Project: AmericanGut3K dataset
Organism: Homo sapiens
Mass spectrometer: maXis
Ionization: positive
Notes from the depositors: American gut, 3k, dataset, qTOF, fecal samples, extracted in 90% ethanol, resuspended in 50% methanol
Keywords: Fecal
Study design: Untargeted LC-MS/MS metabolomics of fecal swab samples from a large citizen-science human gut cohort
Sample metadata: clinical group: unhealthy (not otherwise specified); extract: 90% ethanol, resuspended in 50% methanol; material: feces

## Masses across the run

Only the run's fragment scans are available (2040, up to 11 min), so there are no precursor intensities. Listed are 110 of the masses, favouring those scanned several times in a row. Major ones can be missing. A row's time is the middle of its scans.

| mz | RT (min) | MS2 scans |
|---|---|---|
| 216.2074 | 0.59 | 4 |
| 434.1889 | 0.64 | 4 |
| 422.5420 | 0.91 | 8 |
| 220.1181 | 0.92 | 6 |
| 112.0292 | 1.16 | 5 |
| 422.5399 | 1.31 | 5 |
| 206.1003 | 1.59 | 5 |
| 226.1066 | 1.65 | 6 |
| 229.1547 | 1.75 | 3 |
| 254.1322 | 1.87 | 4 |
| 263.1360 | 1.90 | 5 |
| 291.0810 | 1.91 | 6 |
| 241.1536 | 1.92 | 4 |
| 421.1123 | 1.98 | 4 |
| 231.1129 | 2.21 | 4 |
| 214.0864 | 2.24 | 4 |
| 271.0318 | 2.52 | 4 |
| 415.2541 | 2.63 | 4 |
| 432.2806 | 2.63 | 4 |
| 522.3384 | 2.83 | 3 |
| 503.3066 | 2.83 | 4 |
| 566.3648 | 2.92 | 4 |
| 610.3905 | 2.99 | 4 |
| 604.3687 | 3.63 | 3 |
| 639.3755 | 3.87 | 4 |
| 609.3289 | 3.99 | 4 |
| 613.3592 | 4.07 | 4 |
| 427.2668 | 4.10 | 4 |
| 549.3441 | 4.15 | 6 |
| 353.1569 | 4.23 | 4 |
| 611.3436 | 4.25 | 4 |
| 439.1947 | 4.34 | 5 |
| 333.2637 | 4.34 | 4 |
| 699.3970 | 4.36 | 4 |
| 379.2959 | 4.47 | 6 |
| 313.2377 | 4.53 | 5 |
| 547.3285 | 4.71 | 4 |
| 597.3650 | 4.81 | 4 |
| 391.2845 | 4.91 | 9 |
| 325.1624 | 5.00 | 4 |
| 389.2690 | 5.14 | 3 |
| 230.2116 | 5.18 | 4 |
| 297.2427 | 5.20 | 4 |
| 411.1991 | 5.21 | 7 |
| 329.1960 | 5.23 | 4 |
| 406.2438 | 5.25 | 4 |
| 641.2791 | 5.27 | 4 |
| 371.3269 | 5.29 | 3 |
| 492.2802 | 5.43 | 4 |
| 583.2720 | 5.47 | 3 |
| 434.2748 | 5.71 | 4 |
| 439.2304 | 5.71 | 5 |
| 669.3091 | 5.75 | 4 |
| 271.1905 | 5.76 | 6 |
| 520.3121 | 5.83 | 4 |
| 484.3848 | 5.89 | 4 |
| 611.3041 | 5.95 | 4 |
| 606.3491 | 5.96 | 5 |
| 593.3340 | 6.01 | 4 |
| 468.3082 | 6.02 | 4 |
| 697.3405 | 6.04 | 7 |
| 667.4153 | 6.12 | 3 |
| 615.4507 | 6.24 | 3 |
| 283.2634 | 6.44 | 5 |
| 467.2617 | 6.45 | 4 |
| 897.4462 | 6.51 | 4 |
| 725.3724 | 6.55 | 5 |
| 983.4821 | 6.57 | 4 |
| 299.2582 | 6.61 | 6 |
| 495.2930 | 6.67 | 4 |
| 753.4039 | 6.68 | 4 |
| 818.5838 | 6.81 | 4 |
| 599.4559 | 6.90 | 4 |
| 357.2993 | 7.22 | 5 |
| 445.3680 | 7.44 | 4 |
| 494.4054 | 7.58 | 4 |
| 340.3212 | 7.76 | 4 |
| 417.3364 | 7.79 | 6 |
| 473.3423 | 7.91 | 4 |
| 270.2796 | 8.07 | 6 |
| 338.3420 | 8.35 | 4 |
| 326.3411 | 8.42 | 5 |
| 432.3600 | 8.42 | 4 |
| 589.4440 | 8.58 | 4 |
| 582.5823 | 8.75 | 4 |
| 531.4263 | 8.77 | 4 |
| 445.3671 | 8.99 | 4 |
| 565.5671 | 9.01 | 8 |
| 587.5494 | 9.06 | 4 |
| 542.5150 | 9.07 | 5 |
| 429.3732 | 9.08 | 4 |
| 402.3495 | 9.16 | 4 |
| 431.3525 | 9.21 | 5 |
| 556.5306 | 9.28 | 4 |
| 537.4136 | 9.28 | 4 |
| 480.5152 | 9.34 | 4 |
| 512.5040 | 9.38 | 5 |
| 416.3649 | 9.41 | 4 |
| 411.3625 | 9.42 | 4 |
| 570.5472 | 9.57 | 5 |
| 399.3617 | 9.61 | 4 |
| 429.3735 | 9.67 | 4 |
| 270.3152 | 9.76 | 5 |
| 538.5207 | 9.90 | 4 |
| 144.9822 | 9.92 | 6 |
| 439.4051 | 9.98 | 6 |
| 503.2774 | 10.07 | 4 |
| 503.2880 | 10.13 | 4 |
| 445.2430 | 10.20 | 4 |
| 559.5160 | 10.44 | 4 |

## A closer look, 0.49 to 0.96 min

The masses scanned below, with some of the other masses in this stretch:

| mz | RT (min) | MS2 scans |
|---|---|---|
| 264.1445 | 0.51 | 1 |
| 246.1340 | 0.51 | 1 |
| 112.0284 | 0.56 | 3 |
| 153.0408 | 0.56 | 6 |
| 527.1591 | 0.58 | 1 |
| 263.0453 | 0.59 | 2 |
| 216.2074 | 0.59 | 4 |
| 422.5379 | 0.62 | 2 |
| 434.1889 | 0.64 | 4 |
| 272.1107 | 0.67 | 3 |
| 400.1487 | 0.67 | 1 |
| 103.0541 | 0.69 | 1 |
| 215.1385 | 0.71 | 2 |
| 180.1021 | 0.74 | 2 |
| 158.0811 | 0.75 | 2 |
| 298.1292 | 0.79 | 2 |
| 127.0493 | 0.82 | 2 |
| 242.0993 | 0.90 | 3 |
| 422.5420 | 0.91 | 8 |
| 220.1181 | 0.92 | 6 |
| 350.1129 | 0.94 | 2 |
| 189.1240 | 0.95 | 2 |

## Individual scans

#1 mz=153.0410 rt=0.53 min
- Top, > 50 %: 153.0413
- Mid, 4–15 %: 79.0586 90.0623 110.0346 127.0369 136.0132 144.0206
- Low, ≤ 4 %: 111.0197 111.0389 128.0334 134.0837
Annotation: Tentative composition C5H5N4O2+.

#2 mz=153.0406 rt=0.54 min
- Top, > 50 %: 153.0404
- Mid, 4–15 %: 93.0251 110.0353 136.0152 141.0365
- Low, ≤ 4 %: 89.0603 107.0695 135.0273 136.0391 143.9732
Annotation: [M+H]+ of C5H4N4O2; best candidate, uncertain: Oxypurinol, O=c1nc2[nH][nH]cc-2c(=O)[nH]1.

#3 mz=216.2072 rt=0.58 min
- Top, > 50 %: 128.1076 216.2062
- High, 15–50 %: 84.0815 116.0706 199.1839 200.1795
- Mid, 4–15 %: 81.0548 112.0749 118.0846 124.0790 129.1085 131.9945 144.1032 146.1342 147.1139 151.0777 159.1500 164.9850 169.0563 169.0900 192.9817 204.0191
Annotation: Tentative composition C11H26N3O+.

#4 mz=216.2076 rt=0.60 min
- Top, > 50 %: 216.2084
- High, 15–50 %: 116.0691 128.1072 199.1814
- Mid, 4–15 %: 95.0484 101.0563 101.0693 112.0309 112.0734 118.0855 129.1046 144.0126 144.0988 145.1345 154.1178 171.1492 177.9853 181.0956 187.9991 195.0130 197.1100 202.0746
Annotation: Tentative composition C11H26N3O+. A better scan would help confirm this.

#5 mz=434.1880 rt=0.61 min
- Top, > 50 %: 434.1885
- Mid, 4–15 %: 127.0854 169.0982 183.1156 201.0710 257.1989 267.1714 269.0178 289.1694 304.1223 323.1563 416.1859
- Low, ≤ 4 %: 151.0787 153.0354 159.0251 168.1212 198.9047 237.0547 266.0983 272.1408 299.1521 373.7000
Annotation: Tentative composition C25H28N3O2S+. A better scan would help confirm this.

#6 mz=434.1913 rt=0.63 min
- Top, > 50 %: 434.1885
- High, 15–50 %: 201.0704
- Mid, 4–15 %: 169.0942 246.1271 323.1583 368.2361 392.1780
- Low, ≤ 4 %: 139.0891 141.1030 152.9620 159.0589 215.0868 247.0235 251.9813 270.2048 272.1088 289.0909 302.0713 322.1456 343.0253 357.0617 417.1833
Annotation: Tentative composition C25H28N3O2S+. A better scan would help confirm this.

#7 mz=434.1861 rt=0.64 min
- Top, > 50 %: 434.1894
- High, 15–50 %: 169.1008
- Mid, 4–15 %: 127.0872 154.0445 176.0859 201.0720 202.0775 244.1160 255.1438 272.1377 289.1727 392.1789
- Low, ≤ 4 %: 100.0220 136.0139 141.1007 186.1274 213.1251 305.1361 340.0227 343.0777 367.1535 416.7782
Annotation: [M+Na]+ of C23H29N3O2S; a weak lead is Acetophenazine, CC(=O)c1ccc2c(c1)N(CCCN1CCN(CCO)CC1)c1ccccc1S2 or something close to it. A better scan would help confirm this. Estimated probability 0.58.
Possible structures for C23H29N3O2S [M+Na]+ (probability): Acetophenazine, CC(=O)c1ccc2c(c1)N(CCCN1CCN(CCO)CC1)c1ccccc1S2, p=0.31; not listed, p=0.69
Peaks: m/z 434.1894 precursor; m/z 392.1789 C23H26N3OS+; m/z 305.1361 C21H21S+; m/z 289.1727 C17H25N2S+; m/z 272.1377 C13H19N3NaO2+; m/z 244.1160 C15H18NS+; m/z 213.1251 C13H18NaO+; m/z 186.1274 C13H16N+; m/z 176.0859 C6H14N3OS+; m/z 169.1008 C13H13+; m/z 154.0445 C8H10OS+•; m/z 141.1007 C5H14N2NaO+; m/z 127.0872 C6H11N2O+; m/z 100.0220 C4H6NS+

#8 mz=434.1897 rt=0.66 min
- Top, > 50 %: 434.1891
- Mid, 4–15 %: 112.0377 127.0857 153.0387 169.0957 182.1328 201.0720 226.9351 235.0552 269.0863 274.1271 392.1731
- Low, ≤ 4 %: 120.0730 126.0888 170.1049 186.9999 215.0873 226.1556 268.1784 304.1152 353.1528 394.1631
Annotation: Tentative composition C25H28N3O2S+. A better scan would help confirm this.

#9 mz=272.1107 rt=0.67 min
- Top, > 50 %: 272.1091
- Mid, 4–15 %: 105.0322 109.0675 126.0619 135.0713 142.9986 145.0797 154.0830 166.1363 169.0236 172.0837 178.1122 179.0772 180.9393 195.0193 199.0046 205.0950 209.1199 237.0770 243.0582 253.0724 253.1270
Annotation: Tentative composition C10H19NNaO6+. Another ion of the same compound would help confirm this.

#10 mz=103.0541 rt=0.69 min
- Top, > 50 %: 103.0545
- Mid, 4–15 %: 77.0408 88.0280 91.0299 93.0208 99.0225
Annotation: Tentative composition C8H7+. A better scan would help confirm this.

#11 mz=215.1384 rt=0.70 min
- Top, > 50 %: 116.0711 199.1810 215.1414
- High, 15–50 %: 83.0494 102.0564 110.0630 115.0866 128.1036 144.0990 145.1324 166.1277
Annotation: Small ions: 116.0711 C5H10NO2+, 115.0866 C5H11N2O+, 83.0494 C5H7O+. Formula: undetermined. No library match.

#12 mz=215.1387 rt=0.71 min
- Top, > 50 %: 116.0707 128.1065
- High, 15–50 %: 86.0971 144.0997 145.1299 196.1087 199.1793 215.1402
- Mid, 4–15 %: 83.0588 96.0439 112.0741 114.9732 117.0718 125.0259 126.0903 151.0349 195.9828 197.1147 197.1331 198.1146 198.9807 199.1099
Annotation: C10H19N2O3+; most likely C10H18N2O3 as [M+H]+. No structure assigned. A better scan would help confirm this. Estimated probability 0.88.
Peaks: m/z 215.1402 precursor; m/z 128.1065 C7H14NO+ loss of C3H5NO2; m/z 116.0707 C5H10NO2+ loss of C5H9NO; m/z 96.0439 C5H6NO+; m/z 86.0971 C5H12N+

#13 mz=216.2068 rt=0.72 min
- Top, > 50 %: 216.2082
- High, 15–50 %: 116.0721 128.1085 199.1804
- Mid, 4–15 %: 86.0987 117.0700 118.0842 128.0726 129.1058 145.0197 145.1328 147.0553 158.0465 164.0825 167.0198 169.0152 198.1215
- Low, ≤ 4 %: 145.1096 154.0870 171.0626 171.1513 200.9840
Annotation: Tentative composition C11H26N3O+. A better scan would help confirm this.

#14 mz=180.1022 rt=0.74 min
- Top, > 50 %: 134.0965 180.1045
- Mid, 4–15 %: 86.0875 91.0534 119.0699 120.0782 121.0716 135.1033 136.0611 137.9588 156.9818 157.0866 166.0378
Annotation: Neutral losses: CH2O2 to 134.0965. Small ions: 134.0965 C9H12N+. Ranked ion formulas (unconfirmed): C10H14NO2+ 0.13. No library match.

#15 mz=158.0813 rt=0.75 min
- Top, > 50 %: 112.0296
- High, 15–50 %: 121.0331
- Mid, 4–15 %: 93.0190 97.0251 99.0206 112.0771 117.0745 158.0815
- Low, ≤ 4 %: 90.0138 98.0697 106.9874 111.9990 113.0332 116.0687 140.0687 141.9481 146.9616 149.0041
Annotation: Tentative composition C7H12NO3+. A better scan would help confirm this. Much of the strong signal is not assigned to this ion.

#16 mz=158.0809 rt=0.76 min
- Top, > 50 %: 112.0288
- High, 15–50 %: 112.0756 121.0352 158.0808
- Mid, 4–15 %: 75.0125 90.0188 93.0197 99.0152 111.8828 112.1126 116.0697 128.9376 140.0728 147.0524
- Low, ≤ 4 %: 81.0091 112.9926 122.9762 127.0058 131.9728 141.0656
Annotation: Tentative composition C7H12NO3+. A better scan would help confirm this. Much of the strong signal is not assigned to this ion.

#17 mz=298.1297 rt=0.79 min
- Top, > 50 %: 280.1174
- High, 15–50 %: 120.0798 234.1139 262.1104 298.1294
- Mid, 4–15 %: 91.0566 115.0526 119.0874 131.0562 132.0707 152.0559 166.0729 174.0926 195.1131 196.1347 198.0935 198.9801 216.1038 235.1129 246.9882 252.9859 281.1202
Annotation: Composition C14H20NO6+; not identified further. A better scan would help confirm this. Estimated probability 0.93.
Peaks: m/z 298.1294 precursor; m/z 280.1174 C14H18NO5+ loss of H2O; m/z 152.0559 C4H10NO5+

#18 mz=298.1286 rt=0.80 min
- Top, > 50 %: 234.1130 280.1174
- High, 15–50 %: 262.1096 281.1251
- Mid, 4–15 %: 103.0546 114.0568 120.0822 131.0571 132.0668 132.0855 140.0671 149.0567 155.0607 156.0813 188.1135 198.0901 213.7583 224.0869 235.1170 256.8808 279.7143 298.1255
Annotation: C14H20NO6+; most likely C14H19NO6 as [M+H]+. No structure assigned. Estimated probability 0.79.
Peaks: m/z 298.1255 precursor; m/z 281.1251 C14H19NO5+•; m/z 280.1174 C14H18NO5+ loss of H2O; m/z 234.1130 C13H16NO3+ loss of CH2O2 + H2O; m/z 156.0813 C11H10N+; m/z 103.0546 C8H7+

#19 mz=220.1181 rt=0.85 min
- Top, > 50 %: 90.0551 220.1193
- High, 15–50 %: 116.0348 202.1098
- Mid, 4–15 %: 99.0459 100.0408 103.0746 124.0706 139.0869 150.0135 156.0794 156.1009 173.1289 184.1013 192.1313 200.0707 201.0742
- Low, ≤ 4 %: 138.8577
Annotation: [M+H]+ of C9H17NO5, probably pantothenic acid, CC(C)(CO)C(O)C(=O)NCCC(=O)O. Estimated probability 0.87. Class: Organooxygen compounds. A better scan would help confirm this.
Possible structures for C9H17NO5 [M+H]+ (probability): pantothenic acid, CC(C)(CO)C(O)C(=O)NCCC(=O)O, p=0.87; not listed, p=0.13
Peaks: m/z 220.1193 precursor; m/z 116.0348 C4H6NO3+; m/z 103.0746 C5H11O2+; m/z 90.0551 C3H8NO2+

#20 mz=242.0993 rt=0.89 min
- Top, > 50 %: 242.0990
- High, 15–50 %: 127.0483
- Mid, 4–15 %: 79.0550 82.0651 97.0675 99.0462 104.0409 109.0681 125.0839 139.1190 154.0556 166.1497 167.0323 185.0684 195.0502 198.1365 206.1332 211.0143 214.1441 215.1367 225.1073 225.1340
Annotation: Comes out with scan 19, and the two masses fit one molecule, C9H17NO5, as [M+H]+ there and [M+Na]+ here. That would make the ion C9H17NNaO5+.

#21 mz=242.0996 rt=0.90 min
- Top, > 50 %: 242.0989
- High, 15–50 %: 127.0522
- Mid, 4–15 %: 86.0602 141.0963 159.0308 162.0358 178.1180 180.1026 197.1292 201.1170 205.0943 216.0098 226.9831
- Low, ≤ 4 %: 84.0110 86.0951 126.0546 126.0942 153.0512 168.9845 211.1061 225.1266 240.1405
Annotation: Appears at about the same time as scan 19, and the two masses fit one molecule, C9H17NO5, as [M+H]+ there and [M+Na]+ here. So this ion is probably C9H17NNaO5+.

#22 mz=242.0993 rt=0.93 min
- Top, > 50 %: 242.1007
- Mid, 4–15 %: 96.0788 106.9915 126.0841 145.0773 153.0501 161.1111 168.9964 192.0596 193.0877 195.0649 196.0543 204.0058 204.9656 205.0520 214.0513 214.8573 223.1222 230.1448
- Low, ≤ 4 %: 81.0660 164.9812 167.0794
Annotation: Elutes with scan 19, and together they fit one molecule, C9H17NO5, as [M+H]+ there and [M+Na]+ here. So this ion is probably C9H17NNaO5+.

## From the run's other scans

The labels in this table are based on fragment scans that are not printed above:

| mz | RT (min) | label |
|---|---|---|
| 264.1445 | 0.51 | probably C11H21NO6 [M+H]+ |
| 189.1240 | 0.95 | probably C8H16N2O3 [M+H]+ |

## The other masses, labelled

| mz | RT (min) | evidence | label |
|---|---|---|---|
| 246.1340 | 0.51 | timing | probably [M+H-H2O]+ of the molecule that gives 264.1445 (C11H21NO6) |
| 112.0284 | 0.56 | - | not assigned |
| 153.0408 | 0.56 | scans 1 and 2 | tentatively Oxypurinol, C5H4N4O2 [M+H]+ |
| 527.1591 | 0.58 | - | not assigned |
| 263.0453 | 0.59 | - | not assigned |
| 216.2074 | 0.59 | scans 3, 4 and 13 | tentatively C11H26N3O+ |
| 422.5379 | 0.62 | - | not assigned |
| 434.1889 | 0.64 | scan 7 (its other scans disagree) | tentatively Acetophenazine or an isomer, C23H29N3O2S [M+Na]+ |
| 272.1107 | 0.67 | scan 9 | tentatively C10H19NNaO6+ |
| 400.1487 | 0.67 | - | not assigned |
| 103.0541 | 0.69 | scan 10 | tentatively C8H7+ |
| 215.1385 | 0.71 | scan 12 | probably C10H18N2O3 [M+H]+ |
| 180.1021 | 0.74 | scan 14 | not assigned |
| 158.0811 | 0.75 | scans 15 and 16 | tentatively C7H12NO3+ (the spectrum may be mixed) |
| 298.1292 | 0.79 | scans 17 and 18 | probably C14H19NO6 [M+H]+ |
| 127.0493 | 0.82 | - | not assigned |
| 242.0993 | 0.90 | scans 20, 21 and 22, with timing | probably [M+Na]+ of the molecule that gives 220.1181 (likely pantothenic acid) |
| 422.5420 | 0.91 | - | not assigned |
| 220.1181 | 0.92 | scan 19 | likely pantothenic acid, C9H17NO5 [M+H]+ |
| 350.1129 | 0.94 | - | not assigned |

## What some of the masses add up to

- At 0.51 min, 2 masses probably come from one molecule, C11H21NO6: 264.1445 [M+H]+ and 246.1340 [M+H-H2O]+.
- At 0.92 min, 2 masses probably come from one molecule, likely pantothenic acid (C9H17NO5): 220.1181 [M+H]+ and 242.0993 [M+Na]+.